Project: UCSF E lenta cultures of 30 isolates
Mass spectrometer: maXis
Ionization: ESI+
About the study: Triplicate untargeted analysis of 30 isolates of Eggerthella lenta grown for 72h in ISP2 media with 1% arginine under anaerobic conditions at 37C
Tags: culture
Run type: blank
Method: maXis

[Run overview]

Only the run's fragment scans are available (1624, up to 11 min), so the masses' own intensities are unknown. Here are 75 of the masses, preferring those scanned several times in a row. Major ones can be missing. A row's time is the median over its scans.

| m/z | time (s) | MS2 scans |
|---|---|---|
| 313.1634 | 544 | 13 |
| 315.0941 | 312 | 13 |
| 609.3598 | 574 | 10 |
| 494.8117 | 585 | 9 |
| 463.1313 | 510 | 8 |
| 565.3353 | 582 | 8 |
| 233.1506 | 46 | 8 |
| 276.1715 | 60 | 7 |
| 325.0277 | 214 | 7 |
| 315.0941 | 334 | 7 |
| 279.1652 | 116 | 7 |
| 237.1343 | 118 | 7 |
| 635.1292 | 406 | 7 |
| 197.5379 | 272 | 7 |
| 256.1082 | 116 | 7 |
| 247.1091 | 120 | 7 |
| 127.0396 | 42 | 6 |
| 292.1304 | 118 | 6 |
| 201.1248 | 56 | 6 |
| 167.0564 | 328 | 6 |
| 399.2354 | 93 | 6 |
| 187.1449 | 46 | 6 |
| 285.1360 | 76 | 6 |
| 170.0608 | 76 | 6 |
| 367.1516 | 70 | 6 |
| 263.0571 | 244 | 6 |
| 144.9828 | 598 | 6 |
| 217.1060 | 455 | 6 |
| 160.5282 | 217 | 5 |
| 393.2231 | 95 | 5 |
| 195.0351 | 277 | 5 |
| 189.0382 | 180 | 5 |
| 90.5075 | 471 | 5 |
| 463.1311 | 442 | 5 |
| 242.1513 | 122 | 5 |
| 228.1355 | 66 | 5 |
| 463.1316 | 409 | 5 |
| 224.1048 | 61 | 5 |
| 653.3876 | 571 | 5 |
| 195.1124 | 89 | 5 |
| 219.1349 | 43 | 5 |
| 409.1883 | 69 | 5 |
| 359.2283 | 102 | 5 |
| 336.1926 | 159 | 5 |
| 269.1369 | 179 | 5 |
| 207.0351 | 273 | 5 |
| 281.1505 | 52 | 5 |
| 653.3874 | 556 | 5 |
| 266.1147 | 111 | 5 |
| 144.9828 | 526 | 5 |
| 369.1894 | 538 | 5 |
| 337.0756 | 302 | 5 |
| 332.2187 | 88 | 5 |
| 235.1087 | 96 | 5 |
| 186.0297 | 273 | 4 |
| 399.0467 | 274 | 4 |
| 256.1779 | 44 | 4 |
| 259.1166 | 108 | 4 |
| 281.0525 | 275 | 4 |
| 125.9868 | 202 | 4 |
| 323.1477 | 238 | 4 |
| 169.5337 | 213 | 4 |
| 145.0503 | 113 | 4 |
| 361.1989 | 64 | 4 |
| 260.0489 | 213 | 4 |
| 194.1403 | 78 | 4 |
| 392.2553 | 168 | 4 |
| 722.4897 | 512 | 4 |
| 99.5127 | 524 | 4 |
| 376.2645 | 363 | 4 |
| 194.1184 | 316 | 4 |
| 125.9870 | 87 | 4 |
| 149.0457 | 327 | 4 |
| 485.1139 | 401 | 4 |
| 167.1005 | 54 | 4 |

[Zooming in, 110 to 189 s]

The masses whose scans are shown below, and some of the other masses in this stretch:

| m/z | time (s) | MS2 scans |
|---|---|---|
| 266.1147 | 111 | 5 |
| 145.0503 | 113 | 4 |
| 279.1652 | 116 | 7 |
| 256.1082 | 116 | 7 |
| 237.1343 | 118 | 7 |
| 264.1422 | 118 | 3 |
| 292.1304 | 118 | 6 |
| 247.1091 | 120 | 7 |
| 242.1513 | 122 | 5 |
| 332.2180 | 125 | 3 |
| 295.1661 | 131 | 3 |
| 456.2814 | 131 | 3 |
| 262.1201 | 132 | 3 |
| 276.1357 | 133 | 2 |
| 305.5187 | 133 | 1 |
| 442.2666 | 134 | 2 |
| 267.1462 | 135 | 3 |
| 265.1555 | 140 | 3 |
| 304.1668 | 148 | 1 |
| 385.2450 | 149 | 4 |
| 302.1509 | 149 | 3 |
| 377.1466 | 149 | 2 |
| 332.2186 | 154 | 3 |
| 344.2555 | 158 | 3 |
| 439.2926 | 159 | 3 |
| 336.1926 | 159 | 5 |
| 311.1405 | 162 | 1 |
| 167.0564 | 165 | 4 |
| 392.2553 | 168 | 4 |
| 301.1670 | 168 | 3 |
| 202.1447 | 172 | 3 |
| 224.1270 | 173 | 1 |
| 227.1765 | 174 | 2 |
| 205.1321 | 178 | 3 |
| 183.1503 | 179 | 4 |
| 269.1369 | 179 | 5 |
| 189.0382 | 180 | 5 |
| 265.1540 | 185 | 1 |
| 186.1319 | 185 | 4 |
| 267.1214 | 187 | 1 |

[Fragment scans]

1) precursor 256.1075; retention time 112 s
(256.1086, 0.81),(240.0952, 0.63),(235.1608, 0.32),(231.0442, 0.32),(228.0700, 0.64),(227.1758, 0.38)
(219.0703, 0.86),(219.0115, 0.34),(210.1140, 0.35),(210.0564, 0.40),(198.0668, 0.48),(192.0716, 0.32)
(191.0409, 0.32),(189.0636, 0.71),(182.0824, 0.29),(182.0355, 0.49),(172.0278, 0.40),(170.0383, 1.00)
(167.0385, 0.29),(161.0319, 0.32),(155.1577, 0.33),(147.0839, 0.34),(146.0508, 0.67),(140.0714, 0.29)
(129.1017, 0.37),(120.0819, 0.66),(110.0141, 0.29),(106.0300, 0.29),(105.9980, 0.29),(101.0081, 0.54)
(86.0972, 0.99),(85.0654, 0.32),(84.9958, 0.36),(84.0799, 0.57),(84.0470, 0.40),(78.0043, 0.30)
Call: Ion formula probably C14H14N3O2+. Possibly formed in the source. Some main peaks are unassigned, so the spectrum may be mixed.

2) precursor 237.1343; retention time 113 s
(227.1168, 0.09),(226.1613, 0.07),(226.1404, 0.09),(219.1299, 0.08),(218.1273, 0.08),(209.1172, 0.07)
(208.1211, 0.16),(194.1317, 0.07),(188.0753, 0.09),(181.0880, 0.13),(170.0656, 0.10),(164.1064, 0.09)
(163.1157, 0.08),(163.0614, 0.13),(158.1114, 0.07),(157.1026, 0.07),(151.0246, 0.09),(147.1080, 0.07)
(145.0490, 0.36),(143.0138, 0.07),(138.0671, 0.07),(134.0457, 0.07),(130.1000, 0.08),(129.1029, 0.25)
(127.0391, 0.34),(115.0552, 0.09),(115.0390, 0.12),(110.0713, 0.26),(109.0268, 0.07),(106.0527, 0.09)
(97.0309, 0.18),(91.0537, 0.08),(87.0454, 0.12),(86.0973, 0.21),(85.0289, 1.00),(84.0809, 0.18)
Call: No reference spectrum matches. No formula scored well. Low-mass fragments fit 129.1029 C6H13N2O+, 91.0537 C7H7+, 86.0973 C5H12N+, 84.0809 C5H10N+.

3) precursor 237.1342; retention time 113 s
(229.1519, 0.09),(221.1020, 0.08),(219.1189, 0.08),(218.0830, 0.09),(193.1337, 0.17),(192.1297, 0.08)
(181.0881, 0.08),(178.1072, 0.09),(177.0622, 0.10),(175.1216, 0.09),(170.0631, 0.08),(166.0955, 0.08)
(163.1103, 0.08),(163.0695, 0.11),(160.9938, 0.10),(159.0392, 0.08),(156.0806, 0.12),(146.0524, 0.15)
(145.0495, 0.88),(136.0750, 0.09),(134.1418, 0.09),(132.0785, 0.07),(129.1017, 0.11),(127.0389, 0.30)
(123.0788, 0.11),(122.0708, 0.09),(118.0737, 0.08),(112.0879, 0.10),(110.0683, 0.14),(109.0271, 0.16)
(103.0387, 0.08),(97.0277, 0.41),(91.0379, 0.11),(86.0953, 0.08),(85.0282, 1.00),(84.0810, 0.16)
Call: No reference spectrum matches. No formula scored well. Low-mass fragments fit 156.0806 C11H10N+, 122.0708 C6H8N3+, 103.0387 C4H7O3+, 84.0810 C5H10N+.

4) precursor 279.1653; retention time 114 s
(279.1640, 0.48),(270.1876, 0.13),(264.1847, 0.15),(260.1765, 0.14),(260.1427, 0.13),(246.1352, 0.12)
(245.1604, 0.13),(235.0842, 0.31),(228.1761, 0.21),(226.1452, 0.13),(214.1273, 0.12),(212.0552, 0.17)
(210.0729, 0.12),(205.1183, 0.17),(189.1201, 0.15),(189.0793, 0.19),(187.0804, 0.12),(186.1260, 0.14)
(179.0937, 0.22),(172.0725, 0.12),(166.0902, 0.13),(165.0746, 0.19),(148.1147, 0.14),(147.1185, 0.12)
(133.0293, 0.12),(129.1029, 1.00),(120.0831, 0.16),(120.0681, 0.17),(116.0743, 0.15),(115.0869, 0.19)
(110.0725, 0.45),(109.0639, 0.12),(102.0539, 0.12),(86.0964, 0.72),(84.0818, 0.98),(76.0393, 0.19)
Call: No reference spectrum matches. No formula scored well. Low-mass fragments fit 129.1029 C6H13N2O+, 115.0869 C5H11N2O+, 86.0964 C5H12N+, 84.0818 C5H10N+, 76.0393 C2H6NO2+.

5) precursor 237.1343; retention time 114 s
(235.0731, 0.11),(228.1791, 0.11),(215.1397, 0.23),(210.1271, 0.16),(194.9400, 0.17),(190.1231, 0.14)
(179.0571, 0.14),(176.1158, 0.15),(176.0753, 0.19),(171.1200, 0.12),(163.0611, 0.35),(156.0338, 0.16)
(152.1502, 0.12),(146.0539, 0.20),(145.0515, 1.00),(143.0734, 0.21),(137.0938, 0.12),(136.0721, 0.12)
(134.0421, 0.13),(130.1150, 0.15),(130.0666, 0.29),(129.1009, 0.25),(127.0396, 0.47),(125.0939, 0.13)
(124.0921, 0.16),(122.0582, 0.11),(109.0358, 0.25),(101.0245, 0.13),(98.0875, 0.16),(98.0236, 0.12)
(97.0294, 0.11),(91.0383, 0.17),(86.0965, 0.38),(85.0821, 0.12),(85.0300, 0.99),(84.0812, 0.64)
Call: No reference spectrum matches. No formula scored well. Low-mass fragments fit 98.0236 C4H4NO2+, 91.0383 C3H7O3+, 86.0965 C5H12N+, 84.0812 C5H10N+.

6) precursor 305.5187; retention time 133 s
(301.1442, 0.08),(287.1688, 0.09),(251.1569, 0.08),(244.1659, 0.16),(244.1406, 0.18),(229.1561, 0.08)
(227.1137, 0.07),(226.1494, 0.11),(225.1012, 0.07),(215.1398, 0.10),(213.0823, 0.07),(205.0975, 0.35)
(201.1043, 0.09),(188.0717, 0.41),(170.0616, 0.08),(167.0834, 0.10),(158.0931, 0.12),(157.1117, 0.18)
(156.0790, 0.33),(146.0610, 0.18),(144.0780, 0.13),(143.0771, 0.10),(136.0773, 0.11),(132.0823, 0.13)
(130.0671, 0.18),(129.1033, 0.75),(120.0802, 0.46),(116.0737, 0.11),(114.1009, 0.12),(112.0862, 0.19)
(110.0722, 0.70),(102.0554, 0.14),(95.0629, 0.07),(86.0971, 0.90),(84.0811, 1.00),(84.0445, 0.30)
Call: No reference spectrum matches. No formula scored well. Low-mass fragments fit 102.0554 C4H8NO2+, 86.0971 C5H12N+, 84.0811 C5H10N+, 84.0445 C4H6NO+.

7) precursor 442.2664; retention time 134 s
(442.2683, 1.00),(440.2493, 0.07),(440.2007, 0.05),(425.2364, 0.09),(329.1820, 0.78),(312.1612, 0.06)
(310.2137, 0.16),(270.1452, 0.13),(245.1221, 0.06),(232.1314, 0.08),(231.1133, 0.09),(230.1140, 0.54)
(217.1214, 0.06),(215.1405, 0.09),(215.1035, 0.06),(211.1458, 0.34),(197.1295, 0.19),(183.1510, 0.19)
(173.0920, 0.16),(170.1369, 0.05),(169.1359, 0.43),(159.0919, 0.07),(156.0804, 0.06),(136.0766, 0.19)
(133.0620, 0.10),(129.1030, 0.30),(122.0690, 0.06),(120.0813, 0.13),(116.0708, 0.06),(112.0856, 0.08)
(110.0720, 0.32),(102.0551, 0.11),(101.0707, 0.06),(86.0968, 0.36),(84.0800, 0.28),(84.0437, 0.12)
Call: Likely formula C20H35N5O6 ([M+H]+, ion C20H36N5O6+).
Peak formulas, by exact mass:
- 84.0437 C4H6NO+
- 84.0800 C5H10N+
- 86.0968 C5H12N+
- 101.0707 C4H9N2O+
- 102.0551 C4H8NO2+
- 110.0720 C5H8N3+
- 116.0708 C5H10NO2+
- 120.0813 C8H10N+
- 129.1030 C6H13N2O+
- 133.0620 C4H9N2O3+
- 136.0766 C8H10NO+
- 156.0804 C11H10N+
- 159.0919 C10H11N2+
- 173.0920 C7H13N2O3+
- 197.1295 C10H17N2O2+
- 211.1458 C11H19N2O2+
- 215.1035 C9H15N2O4+
- 215.1405 C10H19N2O3+
- 230.1140 C9H16N3O4+
- 231.1133 C13H15N2O2+
- 270.1452 C12H20N3O4+
- 310.2137 C16H28N3O3+
- 329.1820 C14H25N4O5+
- 442.2683 C20H36N5O6+ precursor

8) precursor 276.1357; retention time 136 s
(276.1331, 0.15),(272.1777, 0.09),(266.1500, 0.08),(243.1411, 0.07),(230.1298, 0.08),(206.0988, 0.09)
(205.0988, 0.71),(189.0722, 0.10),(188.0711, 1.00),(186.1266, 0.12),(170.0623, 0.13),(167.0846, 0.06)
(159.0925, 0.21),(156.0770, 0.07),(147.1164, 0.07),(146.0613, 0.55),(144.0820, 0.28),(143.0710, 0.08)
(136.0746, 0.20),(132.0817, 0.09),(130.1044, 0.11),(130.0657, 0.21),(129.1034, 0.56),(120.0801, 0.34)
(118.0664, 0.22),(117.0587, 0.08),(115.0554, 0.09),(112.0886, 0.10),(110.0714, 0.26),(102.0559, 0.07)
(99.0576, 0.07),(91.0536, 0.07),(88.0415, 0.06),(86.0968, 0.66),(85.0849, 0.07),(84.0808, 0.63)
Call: [M+H]+ of C14H17N3O3; a weak lead is Alanyl-tryptophan, CC(N)C(=O)NC(Cc1c[nH]c2ccccc12)C(=O)O or something close to it. Class: Carboxylic acids and derivatives.
Peak formulas, by exact mass:
- 84.0808 C5H10N+
- 86.0968 C5H12N+
- 91.0536 C7H7+
- 102.0559 C4H8NO2+
- 110.0714 C5H8N3+
- 115.0554 C9H7+
- 120.0801 C8H10N+
- 129.1034 C6H13N2O+
- 130.0657 C9H8N+
- 132.0817 C9H10N+
- 143.0710 C7H11O3+
- 144.0820 C10H10N+
- 146.0613 C9H8NO+
- 147.1164 C11H15+
- 156.0770 C6H10N3O2+
- 159.0925 C10H11N2+
- 188.0711 C11H10NO2+ loss of C3H8N2O
- 205.0988 C11H13N2O2+ loss of C3H5NO
- 230.1298 C13H16N3O+ loss of CH2O2
- 276.1331 C14H18N3O3+ precursor
Possible structures for C14H17N3O3 [M+H]+ (probability):
- 0.36 Alanyl-tryptophan, CC(N)C(=O)NC(Cc1c[nH]c2ccccc12)C(=O)O
- 0.05 CNCC(=O)NC(Cc1c[nH]c2ccccc12)C(=O)O
- 0.59 not listed

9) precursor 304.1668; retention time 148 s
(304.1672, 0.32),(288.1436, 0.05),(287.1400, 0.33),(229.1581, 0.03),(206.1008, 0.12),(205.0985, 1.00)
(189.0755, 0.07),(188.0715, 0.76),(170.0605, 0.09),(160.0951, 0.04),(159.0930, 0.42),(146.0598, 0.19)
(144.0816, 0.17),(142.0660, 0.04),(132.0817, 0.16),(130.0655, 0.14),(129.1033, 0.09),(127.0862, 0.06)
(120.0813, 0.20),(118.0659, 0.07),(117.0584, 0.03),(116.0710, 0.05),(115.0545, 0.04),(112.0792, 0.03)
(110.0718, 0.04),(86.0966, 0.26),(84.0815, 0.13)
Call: [M+H]+ of C16H21N3O3; a weak lead is tryptophylvaline, CC(C)C(NC(=O)C(N)Cc1c[nH]c2ccccc12)C(=O)O or something close to it. Class: Carboxylic acids and derivatives.
Peak formulas, by exact mass:
- 84.0815 C5H10N+
- 86.0966 C5H12N+
- 116.0710 C5H10NO2+
- 118.0659 C8H8N+
- 120.0813 C8H10N+
- 127.0862 C6H11N2O+
- 129.1033 C6H13N2O+
- 130.0655 C9H8N+
- 132.0817 C9H10N+
- 144.0816 C10H10N+
- 146.0598 C9H8NO+
- 170.0605 C11H8NO+
- 188.0715 C11H10NO2+
- 205.0985 C11H13N2O2+ loss of C5H9NO
- 287.1400 C16H19N2O3+ loss of NH3
- 304.1672 C16H22N3O3+ precursor

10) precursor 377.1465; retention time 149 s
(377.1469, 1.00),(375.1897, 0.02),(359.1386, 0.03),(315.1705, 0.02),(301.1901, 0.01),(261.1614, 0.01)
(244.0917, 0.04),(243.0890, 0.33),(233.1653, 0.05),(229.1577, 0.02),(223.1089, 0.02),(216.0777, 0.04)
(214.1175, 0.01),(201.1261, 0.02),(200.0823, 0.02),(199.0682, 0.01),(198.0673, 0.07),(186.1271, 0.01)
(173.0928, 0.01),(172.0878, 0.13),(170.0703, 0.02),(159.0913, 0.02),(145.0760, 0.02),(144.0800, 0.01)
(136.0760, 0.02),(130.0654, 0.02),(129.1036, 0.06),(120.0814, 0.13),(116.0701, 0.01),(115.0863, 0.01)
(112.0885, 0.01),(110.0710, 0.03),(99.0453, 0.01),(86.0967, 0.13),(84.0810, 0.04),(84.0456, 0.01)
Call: [M+H]+ of C17H20N4O6; best candidate, uncertain: Riboflavin, Cc1cc2nc3c(=O)[nH]c(=O)nc-3n(CC(O)C(O)C(O)CO)c2cc1C. Class: Pteridines and derivatives.
Peak formulas, by exact mass:
- 84.0810 C5H10N+
- 86.0967 C5H12N+
- 110.0710 C5H8N3+
- 116.0701 C5H10NO2+
- 120.0814 C8H10N+
- 130.0654 C9H8N+
- 136.0760 C8H10NO+
- 145.0760 C9H9N2+
- 159.0913 C10H11N2+
- 172.0878 C10H10N3+
- 198.0673 C11H8N3O+
- 200.0823 C11H10N3O+
- 216.0777 C11H10N3O2+
- 223.1089 C11H15N2O3+
- 233.1653 C14H21N2O+
- 243.0890 C12H11N4O2+
- 261.1614 C15H21N2O2+
- 377.1469 C17H21N4O6+ precursor
Possible structures for C17H20N4O6 [M+H]+ (probability):
- 0.60 Riboflavin, Cc1cc2nc3c(=O)[nH]c(=O)nc-3n(CC(O)C(O)C(O)CO)c2cc1C
- 0.09 Cc1cc2nc3[nH]c(=O)n(CC(O)C(O)C(O)CO)c(=O)c3nc2cc1C
- 0.08 Cc1cc2nc(-c3nnco3)c(=O)n(CC(O)C(O)C(O)CO)c2cc1C
- 0.06 Cc1cccc2c1nc1c(=O)n(C)c(=O)nc-1n2CC(O)C(O)C(O)CO
- 0.17 not listed

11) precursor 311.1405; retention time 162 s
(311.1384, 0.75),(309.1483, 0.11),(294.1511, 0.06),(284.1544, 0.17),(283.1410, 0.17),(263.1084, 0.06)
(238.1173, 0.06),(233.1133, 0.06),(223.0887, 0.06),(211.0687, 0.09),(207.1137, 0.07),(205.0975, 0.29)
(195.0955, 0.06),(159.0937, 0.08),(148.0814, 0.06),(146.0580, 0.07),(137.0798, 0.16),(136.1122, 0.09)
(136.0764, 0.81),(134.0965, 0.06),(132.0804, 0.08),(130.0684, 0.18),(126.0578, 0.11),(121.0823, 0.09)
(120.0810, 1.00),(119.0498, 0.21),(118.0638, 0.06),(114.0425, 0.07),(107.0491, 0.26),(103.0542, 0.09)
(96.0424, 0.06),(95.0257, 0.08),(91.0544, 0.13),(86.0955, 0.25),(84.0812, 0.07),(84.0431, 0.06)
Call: Likely formula C18H18N2O3 ([M+H]+, ion C18H19N2O3+).
Peak formulas, by exact mass:
- 84.0812 C5H10N+
- 91.0544 C7H7+
- 103.0542 C8H7+
- 107.0491 C7H7O+
- 119.0498 C8H7O+
- 120.0810 C8H10N+
- 132.0804 C9H10N+
- 134.0965 C9H12N+
- 136.0764 C8H10NO+
- 136.1122 C9H14N+
- 205.0975 C11H13N2O2+
- 207.1137 C11H15N2O2+
- 311.1384 C18H19N2O3+ precursor
Possible structures for C18H18N2O3 [M+H]+ (probability):
- 0.20 cyclo(L-Tyr-Phe), O=C1NC(Cc2ccc(O)cc2)C(=O)NC1Cc1ccccc1
- 0.80 not listed

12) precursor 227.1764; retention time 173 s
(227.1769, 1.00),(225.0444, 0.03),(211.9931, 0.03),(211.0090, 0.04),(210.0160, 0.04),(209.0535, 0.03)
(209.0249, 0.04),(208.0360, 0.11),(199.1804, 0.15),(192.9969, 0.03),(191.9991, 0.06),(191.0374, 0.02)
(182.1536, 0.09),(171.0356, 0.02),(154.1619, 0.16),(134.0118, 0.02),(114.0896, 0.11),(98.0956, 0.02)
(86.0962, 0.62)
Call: Ion formula C12H23N2O2+; adduct and structure open. Class: Carboxylic acids and derivatives. This scan alone may not settle the call.
Peak formulas, by exact mass:
- 86.0962 C5H12N+
- 182.1536 C11H20NO+ loss of CH3NO
- 199.1804 C11H23N2O+ loss of CO
- 227.1769 C12H23N2O2+ precursor

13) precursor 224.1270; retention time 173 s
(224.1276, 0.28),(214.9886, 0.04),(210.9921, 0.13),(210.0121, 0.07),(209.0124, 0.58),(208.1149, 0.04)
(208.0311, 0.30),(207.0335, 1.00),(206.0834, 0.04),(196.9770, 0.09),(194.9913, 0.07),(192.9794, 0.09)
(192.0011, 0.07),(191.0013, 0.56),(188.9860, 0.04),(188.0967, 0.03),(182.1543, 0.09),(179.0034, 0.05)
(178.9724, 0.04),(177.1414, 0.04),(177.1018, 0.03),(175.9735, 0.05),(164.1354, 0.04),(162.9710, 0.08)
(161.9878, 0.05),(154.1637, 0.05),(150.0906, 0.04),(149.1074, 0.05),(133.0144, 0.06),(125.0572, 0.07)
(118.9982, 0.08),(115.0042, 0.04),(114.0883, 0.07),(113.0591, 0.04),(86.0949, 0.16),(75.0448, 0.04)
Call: Ion formula C10H19NNaO3+; adduct and structure open. Another ion of the same compound would help confirm this. Some main peaks are unassigned, so the spectrum may be mixed.

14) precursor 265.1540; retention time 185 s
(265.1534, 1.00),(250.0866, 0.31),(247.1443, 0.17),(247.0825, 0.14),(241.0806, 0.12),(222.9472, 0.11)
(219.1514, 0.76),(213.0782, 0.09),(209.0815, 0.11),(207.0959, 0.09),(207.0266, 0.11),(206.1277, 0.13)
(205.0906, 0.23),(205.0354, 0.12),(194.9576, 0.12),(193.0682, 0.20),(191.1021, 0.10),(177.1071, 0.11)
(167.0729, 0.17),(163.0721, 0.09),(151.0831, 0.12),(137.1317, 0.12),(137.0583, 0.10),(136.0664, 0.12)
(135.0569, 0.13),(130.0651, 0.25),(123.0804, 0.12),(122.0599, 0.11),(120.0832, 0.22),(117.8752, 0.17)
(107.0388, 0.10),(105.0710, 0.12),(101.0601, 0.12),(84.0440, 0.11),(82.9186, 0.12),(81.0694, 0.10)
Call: Ion formula C14H21N2O3+; adduct and structure open. This scan alone may not settle the call.

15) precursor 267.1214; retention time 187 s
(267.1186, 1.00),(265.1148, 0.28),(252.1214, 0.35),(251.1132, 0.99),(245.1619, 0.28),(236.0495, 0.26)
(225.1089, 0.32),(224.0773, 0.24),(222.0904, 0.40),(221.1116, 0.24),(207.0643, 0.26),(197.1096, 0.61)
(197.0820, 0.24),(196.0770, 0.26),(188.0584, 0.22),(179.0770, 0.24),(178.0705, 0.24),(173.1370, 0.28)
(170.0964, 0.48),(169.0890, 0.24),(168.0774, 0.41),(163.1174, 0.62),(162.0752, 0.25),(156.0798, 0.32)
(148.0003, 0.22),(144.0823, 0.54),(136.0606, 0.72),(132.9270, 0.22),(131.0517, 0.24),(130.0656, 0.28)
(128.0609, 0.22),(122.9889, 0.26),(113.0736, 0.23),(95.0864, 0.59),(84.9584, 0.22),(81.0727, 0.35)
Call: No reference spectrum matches. No formula scored well. Low-mass fragments fit 170.0964 C12H12N+, 130.0656 C9H8N+, 95.0864 C7H11+.

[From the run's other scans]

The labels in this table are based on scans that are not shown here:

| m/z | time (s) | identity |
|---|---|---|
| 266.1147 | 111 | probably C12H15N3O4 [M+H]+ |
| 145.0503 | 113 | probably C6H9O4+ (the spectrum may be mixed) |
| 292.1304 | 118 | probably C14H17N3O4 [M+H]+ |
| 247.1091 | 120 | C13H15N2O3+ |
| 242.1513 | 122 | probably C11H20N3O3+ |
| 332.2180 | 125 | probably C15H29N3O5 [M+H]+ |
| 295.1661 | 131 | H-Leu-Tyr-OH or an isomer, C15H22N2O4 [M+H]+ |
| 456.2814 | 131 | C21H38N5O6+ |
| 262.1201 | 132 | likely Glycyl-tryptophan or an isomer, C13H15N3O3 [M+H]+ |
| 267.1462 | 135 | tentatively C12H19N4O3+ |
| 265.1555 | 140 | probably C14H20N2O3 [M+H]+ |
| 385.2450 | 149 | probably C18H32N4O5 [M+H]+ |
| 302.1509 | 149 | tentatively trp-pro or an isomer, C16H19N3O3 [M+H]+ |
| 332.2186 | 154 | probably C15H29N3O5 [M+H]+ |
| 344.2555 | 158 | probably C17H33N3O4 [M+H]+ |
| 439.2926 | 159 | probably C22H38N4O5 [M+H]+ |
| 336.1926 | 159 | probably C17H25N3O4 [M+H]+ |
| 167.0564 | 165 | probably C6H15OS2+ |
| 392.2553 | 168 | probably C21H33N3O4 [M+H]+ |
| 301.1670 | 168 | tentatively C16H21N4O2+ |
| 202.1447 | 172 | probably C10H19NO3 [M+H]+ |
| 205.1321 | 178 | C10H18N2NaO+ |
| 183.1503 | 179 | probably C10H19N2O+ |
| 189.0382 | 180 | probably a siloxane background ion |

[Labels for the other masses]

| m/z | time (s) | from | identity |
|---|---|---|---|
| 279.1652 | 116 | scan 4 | unlabelled |
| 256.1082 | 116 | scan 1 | tentatively C14H14N3O2+ (the spectrum may be mixed) |
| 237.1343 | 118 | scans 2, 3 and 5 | unlabelled |
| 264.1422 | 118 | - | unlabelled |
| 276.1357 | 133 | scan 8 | tentatively Alanyl-tryptophan or an isomer, C14H17N3O3 [M+H]+ |
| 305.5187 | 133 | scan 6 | unlabelled |
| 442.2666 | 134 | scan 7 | probably C20H35N5O6 [M+H]+ |
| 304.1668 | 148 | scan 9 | tentatively tryptophylvaline or an isomer, C16H21N3O3 [M+H]+ |
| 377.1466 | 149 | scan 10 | tentatively Riboflavin, C17H20N4O6 [M+H]+ |
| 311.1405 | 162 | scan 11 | probably C18H18N2O3 [M+H]+ |
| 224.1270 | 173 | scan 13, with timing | probably [M+Na]+ of the molecule that gives 202.1447 (C10H19NO3) |
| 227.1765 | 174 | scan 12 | probably C12H23N2O2+ |
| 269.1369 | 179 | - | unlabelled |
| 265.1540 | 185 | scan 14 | probably C14H21N2O3+ |
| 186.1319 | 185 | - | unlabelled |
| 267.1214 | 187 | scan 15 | unlabelled |

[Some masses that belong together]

- At 172 s, 2 masses probably come from one molecule, C10H19NO3: 202.1447 [M+H]+ and 224.1270 [M+Na]+.